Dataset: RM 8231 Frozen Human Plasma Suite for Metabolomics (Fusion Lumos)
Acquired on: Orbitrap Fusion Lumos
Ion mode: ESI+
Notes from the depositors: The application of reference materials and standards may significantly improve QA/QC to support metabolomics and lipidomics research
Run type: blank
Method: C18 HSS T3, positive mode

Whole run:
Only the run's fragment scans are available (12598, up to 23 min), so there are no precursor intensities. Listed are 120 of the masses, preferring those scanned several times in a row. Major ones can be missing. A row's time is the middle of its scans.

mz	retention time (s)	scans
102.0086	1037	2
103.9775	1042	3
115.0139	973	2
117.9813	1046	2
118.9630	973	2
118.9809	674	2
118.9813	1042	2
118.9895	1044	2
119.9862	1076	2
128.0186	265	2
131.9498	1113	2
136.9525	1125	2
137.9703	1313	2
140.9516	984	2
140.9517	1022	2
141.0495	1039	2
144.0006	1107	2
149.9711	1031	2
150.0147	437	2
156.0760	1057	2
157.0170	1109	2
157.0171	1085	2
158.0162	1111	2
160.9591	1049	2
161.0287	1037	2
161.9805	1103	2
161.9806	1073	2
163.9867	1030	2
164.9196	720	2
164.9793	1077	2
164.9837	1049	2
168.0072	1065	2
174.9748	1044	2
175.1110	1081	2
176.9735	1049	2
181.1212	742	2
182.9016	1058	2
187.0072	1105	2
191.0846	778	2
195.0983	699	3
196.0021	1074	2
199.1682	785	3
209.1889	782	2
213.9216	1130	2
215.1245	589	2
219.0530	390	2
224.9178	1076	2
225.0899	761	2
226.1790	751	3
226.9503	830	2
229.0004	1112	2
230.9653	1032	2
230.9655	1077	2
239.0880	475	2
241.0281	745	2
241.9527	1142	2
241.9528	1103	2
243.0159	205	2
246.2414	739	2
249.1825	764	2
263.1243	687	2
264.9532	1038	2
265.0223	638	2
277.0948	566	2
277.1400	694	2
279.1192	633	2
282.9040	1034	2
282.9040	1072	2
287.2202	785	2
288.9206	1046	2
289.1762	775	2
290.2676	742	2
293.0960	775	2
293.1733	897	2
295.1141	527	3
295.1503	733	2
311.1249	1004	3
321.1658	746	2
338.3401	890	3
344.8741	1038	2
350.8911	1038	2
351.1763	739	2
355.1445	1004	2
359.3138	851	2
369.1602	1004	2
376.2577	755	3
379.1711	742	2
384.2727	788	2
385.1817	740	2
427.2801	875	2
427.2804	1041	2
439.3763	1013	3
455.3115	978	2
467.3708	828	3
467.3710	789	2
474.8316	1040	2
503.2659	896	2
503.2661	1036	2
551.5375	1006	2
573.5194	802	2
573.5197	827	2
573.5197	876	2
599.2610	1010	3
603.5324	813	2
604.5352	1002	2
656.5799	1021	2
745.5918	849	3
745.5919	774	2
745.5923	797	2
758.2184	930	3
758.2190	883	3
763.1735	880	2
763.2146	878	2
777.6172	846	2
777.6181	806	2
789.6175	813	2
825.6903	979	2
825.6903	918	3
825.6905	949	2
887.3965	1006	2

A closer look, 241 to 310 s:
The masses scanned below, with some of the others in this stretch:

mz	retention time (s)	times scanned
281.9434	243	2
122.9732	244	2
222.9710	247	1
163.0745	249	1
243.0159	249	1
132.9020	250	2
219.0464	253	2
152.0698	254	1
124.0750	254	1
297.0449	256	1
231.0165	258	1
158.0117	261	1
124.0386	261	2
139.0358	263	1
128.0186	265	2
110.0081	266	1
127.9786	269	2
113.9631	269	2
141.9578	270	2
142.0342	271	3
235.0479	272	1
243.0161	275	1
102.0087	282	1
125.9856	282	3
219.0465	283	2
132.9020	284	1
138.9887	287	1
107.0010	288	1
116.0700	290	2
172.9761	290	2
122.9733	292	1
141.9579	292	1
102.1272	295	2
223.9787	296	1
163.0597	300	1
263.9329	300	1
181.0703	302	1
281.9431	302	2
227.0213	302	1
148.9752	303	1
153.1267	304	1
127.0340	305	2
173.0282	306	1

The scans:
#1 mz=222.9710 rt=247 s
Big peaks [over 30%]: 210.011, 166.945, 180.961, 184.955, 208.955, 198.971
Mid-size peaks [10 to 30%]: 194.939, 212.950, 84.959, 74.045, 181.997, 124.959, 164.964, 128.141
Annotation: Likely inorganic or metal-containing ion.

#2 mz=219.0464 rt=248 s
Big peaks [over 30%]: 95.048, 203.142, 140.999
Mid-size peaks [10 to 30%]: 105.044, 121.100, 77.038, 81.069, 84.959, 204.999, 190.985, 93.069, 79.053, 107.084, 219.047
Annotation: [M+H]+ of C12H10O2S; probably Diphenylsulfone, O=S(=O)(c1ccccc1)c1ccccc1 or a near isomer.

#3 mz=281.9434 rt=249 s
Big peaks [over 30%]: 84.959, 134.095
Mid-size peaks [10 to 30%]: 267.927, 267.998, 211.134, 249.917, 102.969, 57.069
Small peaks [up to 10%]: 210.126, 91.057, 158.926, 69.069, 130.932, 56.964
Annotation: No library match. No formula scored well. Neutral losses: CH4O to 249.917. By mass alone: 69.069 C5H9+, 57.069 C4H9+.

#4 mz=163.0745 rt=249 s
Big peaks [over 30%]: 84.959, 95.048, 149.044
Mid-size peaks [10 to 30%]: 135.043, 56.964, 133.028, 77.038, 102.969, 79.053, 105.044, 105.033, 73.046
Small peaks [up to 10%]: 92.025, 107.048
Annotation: Ion formula C10H11O2+; adduct and structure open. Some main peaks are unassigned, so the spectrum may be mixed.

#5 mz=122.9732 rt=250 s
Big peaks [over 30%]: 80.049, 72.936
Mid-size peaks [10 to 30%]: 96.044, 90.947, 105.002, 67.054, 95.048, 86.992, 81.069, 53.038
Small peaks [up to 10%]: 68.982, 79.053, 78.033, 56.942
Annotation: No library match. No formula scored well. Neutral losses: CH4O to 90.947.

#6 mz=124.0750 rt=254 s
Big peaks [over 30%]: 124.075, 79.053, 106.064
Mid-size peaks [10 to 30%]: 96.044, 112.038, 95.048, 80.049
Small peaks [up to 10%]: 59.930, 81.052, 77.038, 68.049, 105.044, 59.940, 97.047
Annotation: Ion formula C7H10NO+; adduct and structure open.
Peak assignments:
- 68.049: C4H6N+
- 77.038: C6H5+
- 79.053: C6H7+
- 80.049: C5H6N+
- 95.048: C6H7O+
- 96.044: C5H6NO+
- 106.064: C7H8N+
- 124.075: precursor

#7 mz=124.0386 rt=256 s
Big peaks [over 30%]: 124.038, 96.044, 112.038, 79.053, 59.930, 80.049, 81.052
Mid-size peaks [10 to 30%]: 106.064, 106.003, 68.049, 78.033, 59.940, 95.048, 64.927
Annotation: Ion formula C6H6NO2+; adduct and structure open.
Peak assignments:
- 68.049: C4H6N+
- 78.033: C5H4N+
- 80.049: C5H6N+
- 96.044: C5H6NO+
- 124.038: precursor
Structure candidates for C6H5NO2 [M+H]+, most likely first:
- 0.21 nicotinic acid, O=C(O)c1cccnc1
- 0.11 5-hydroxypyridine-2-carbaldehyde, O=Cc1ccc(O)cn1
- 0.68 something else

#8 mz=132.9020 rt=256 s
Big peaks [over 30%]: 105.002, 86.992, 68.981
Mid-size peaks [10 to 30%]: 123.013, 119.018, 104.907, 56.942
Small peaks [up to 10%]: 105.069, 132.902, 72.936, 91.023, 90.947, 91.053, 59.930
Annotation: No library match. No formula scored well. Neutral losses: CO to 104.907.

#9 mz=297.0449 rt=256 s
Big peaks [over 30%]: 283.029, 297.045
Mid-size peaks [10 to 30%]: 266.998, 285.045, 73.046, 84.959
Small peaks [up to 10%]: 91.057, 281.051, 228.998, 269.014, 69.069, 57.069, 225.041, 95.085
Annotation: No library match. Formula candidates: C12H14N2O3PS+ 0.50; C10H17O6S2+ 0.31. Top candidate: [M+H]+ of C12H13N2O3PS. If C12H14N2O3PS+: assigned ions: 283.029 C11H12N2O3PS+, 266.998 C10H8N2O3PS+, 225.041 C9H10N2O3P+, 95.085 C7H11+, 69.069 C5H9+, 57.069 C4H9+.

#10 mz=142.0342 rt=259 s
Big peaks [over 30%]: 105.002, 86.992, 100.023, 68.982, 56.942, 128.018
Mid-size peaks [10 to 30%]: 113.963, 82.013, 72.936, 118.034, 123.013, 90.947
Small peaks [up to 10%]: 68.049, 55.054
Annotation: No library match. No formula scored well. Neutral losses: C2H2O to 100.023, C2H4O2 to 82.013.

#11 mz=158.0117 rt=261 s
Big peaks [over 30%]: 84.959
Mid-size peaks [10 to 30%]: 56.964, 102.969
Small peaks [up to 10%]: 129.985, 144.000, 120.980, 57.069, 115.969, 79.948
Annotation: Likely calcium adduct ion: CaC4H8NO3+.

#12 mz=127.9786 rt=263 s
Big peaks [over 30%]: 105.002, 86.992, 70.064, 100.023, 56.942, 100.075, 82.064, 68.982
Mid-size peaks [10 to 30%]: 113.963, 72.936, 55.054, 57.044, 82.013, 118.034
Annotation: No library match. No formula scored well.

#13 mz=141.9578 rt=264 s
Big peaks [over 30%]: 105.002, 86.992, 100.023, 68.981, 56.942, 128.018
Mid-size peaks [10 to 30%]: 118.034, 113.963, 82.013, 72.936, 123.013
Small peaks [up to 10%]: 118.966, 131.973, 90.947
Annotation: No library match. No formula scored well. Neutral losses: CO to 113.963.

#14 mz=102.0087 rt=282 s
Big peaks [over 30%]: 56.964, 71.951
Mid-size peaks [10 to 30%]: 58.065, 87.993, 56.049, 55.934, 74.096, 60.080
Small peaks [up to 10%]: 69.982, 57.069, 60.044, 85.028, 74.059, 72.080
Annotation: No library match. No formula scored well.

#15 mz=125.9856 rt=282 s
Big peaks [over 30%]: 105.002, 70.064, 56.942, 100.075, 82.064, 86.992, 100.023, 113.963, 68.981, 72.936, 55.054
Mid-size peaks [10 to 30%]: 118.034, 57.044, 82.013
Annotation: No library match. No formula scored well.

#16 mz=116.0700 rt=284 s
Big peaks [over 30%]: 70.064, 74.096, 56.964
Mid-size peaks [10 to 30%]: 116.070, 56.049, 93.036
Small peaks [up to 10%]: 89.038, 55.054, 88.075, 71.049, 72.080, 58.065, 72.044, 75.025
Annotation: Ion formula probably C5H10NO2+. The call may need more than this one scan.
Peak assignments:
- 55.054: C4H7+
- 56.049: C3H6N+
- 58.065: C3H8N+
- 70.064: C4H8N+
- 71.049: C4H7O+
- 72.044: C3H6NO+
- 72.080: C4H10N+
- 88.075: C4H10NO+
- 116.070: precursor
Structure candidates for C5H9NO2 [M+H]+, most likely first:
- 0.51 Proline, O=C(O)C1CCCN1
- 0.49 something else

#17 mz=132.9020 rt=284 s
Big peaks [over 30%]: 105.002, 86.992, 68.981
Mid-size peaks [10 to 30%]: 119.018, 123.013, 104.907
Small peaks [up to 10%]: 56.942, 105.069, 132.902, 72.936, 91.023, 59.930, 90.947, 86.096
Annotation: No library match. No formula scored well. Neutral losses: CO to 104.907.

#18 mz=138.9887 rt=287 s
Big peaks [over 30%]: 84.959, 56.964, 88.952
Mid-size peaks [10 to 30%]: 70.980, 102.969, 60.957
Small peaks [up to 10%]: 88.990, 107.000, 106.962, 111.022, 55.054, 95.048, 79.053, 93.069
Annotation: Likely calcium adduct ion: CaC5H7S+.

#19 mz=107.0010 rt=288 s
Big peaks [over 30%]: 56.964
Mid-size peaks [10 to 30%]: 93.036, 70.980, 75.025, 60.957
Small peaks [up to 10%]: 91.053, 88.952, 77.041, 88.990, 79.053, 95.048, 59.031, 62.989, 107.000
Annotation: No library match. No formula scored well. Neutral losses: 2 H2O to 70.980.

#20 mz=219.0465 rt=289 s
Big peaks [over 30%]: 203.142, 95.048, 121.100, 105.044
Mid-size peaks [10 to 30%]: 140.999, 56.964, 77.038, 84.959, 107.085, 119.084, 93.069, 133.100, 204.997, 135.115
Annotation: Diphenylsulfone, O=S(=O)(c1ccccc1)c1ccccc1; C12H10O2S, [M+H]+. No standard was run.

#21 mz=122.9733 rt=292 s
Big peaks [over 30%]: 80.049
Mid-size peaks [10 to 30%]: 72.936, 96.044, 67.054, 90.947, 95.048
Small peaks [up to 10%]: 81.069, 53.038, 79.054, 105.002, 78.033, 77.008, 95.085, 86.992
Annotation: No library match. No formula scored well. Neutral losses: CH4O to 90.947.

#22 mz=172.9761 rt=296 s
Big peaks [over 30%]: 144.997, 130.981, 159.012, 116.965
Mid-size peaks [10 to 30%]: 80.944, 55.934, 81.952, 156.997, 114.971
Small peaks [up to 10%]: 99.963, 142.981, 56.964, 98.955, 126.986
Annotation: Likely inorganic or metal-containing ion.

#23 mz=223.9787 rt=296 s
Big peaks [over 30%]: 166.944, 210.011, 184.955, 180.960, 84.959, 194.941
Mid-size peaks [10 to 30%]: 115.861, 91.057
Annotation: Likely inorganic or metal-containing ion.

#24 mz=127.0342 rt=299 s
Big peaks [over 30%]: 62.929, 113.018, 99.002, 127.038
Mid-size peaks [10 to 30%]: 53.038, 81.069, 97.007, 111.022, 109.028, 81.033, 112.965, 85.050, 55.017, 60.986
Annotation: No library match. No formula scored well. Neutral losses: C2H4 to 99.002.

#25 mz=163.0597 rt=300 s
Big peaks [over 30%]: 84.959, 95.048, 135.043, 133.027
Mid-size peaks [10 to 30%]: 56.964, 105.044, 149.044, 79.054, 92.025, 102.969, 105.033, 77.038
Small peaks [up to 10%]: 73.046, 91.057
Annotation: Ion formula probably C6H11O5+. Some main peaks are unassigned, so the spectrum may be mixed.

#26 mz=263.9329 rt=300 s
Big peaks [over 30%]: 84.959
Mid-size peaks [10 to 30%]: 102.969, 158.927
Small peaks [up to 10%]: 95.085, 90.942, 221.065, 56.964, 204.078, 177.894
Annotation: Likely inorganic or metal-containing ion.

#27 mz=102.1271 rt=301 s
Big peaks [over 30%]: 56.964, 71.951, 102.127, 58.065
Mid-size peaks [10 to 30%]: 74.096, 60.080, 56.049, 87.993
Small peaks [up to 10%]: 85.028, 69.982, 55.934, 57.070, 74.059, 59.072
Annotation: Ion formula probably C6H16N+.

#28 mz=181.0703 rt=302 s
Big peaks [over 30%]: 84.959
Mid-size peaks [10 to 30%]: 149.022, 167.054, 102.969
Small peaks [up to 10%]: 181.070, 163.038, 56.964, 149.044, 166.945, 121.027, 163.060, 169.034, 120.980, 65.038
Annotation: Ion formula probably C7H9N4O2+. This scan alone may not settle the call. Some main peaks are unassigned, so the spectrum may be mixed.

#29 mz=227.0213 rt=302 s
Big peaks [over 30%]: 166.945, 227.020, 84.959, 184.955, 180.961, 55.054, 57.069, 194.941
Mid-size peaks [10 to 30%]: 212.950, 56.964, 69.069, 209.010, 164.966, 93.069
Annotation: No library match. No formula scored well. Neutral losses: H2O to 209.010. By mass alone: 69.069 C5H9+, 57.069 C4H9+, 55.054 C4H7+.

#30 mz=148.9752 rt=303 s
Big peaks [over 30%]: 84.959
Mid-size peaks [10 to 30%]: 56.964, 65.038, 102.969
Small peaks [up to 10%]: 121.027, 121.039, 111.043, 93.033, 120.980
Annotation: Likely inorganic or metal-containing ion.

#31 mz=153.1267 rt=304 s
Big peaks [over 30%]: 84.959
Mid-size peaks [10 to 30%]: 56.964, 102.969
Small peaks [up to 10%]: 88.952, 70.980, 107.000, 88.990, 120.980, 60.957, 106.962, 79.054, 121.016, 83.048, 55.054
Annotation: C10H17O+; most likely C10H16O as [M+H]+. No structure assigned. Some main peaks are unassigned, so the spectrum may be mixed.

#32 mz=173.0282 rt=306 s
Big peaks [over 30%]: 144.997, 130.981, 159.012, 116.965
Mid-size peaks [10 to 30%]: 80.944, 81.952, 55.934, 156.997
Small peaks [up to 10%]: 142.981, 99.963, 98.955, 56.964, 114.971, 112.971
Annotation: Likely inorganic or metal-containing ion.

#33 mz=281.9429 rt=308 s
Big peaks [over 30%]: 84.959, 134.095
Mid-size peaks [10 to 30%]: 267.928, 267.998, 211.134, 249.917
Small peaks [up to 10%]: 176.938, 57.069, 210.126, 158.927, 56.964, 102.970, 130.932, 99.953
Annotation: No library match. No formula scored well. Neutral losses: CH4O to 249.917. By mass alone: 57.069 C4H9+.

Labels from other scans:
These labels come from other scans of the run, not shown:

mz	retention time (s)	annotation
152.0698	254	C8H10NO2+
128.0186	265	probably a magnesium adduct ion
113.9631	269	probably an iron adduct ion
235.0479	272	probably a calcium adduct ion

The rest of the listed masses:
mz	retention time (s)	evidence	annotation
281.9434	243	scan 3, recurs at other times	unlabelled (perhaps background, or a peak's tail)
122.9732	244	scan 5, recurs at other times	unlabelled (perhaps background, or a peak's tail)
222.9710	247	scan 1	probably an inorganic or metal-containing ion
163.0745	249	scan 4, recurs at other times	probably C10H11O2+ (the spectrum may be mixed) (perhaps background, or a peak's tail)
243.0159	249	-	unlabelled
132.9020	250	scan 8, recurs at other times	unlabelled (perhaps background, or a peak's tail)
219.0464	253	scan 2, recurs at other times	likely Diphenylsulfone or an isomer, C12H10O2S [M+H]+, usually a lab contaminant (perhaps background, or a peak's tail)
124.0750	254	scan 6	C7H10NO+
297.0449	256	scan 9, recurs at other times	unlabelled (perhaps background, or a peak's tail)
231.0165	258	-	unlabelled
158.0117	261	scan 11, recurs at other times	probably a calcium adduct ion (perhaps background, or a peak's tail)
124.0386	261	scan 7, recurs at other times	C6H6NO2+ (perhaps background, or a peak's tail)
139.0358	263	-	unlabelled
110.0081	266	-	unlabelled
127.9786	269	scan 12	unlabelled
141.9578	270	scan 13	unlabelled
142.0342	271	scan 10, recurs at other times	unlabelled (perhaps background, or a peak's tail)
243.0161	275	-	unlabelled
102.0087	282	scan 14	unlabelled
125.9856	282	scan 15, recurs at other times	unlabelled (perhaps background, or a peak's tail)
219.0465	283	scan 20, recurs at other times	likely Diphenylsulfone, C12H10O2S [M+H]+, usually a lab contaminant (perhaps background, or a peak's tail)
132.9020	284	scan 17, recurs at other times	unlabelled (perhaps background, or a peak's tail)
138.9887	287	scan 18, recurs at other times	probably a calcium adduct ion (perhaps background, or a peak's tail)
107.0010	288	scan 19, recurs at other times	unlabelled (perhaps background, or a peak's tail)
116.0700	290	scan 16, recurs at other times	tentatively C5H10NO2+ (perhaps background, or a peak's tail)
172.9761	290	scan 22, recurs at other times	probably an inorganic or metal-containing ion (perhaps background, or a peak's tail)
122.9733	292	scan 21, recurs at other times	unlabelled (perhaps background, or a peak's tail)
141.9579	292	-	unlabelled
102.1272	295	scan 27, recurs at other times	tentatively C6H16N+ (perhaps background, or a peak's tail)
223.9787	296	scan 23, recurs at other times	probably an inorganic or metal-containing ion (perhaps background, or a peak's tail)
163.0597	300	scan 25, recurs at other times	tentatively C6H11O5+ (the spectrum may be mixed) (perhaps background, or a peak's tail)
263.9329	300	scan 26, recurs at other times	probably an inorganic or metal-containing ion (perhaps background, or a peak's tail)
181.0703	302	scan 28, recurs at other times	tentatively C7H9N4O2+ (the spectrum may be mixed) (perhaps background, or a peak's tail)
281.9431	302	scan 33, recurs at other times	unlabelled (perhaps background, or a peak's tail)
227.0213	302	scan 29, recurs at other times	unlabelled (perhaps background, or a peak's tail)
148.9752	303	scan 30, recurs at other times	probably an inorganic or metal-containing ion (perhaps background, or a peak's tail)
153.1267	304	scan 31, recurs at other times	probably C10H16O [M+H]+ (the spectrum may be mixed) (perhaps background, or a peak's tail)
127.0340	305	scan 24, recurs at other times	unlabelled (perhaps background, or a peak's tail)
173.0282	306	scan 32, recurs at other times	probably an inorganic or metal-containing ion (perhaps background, or a peak's tail)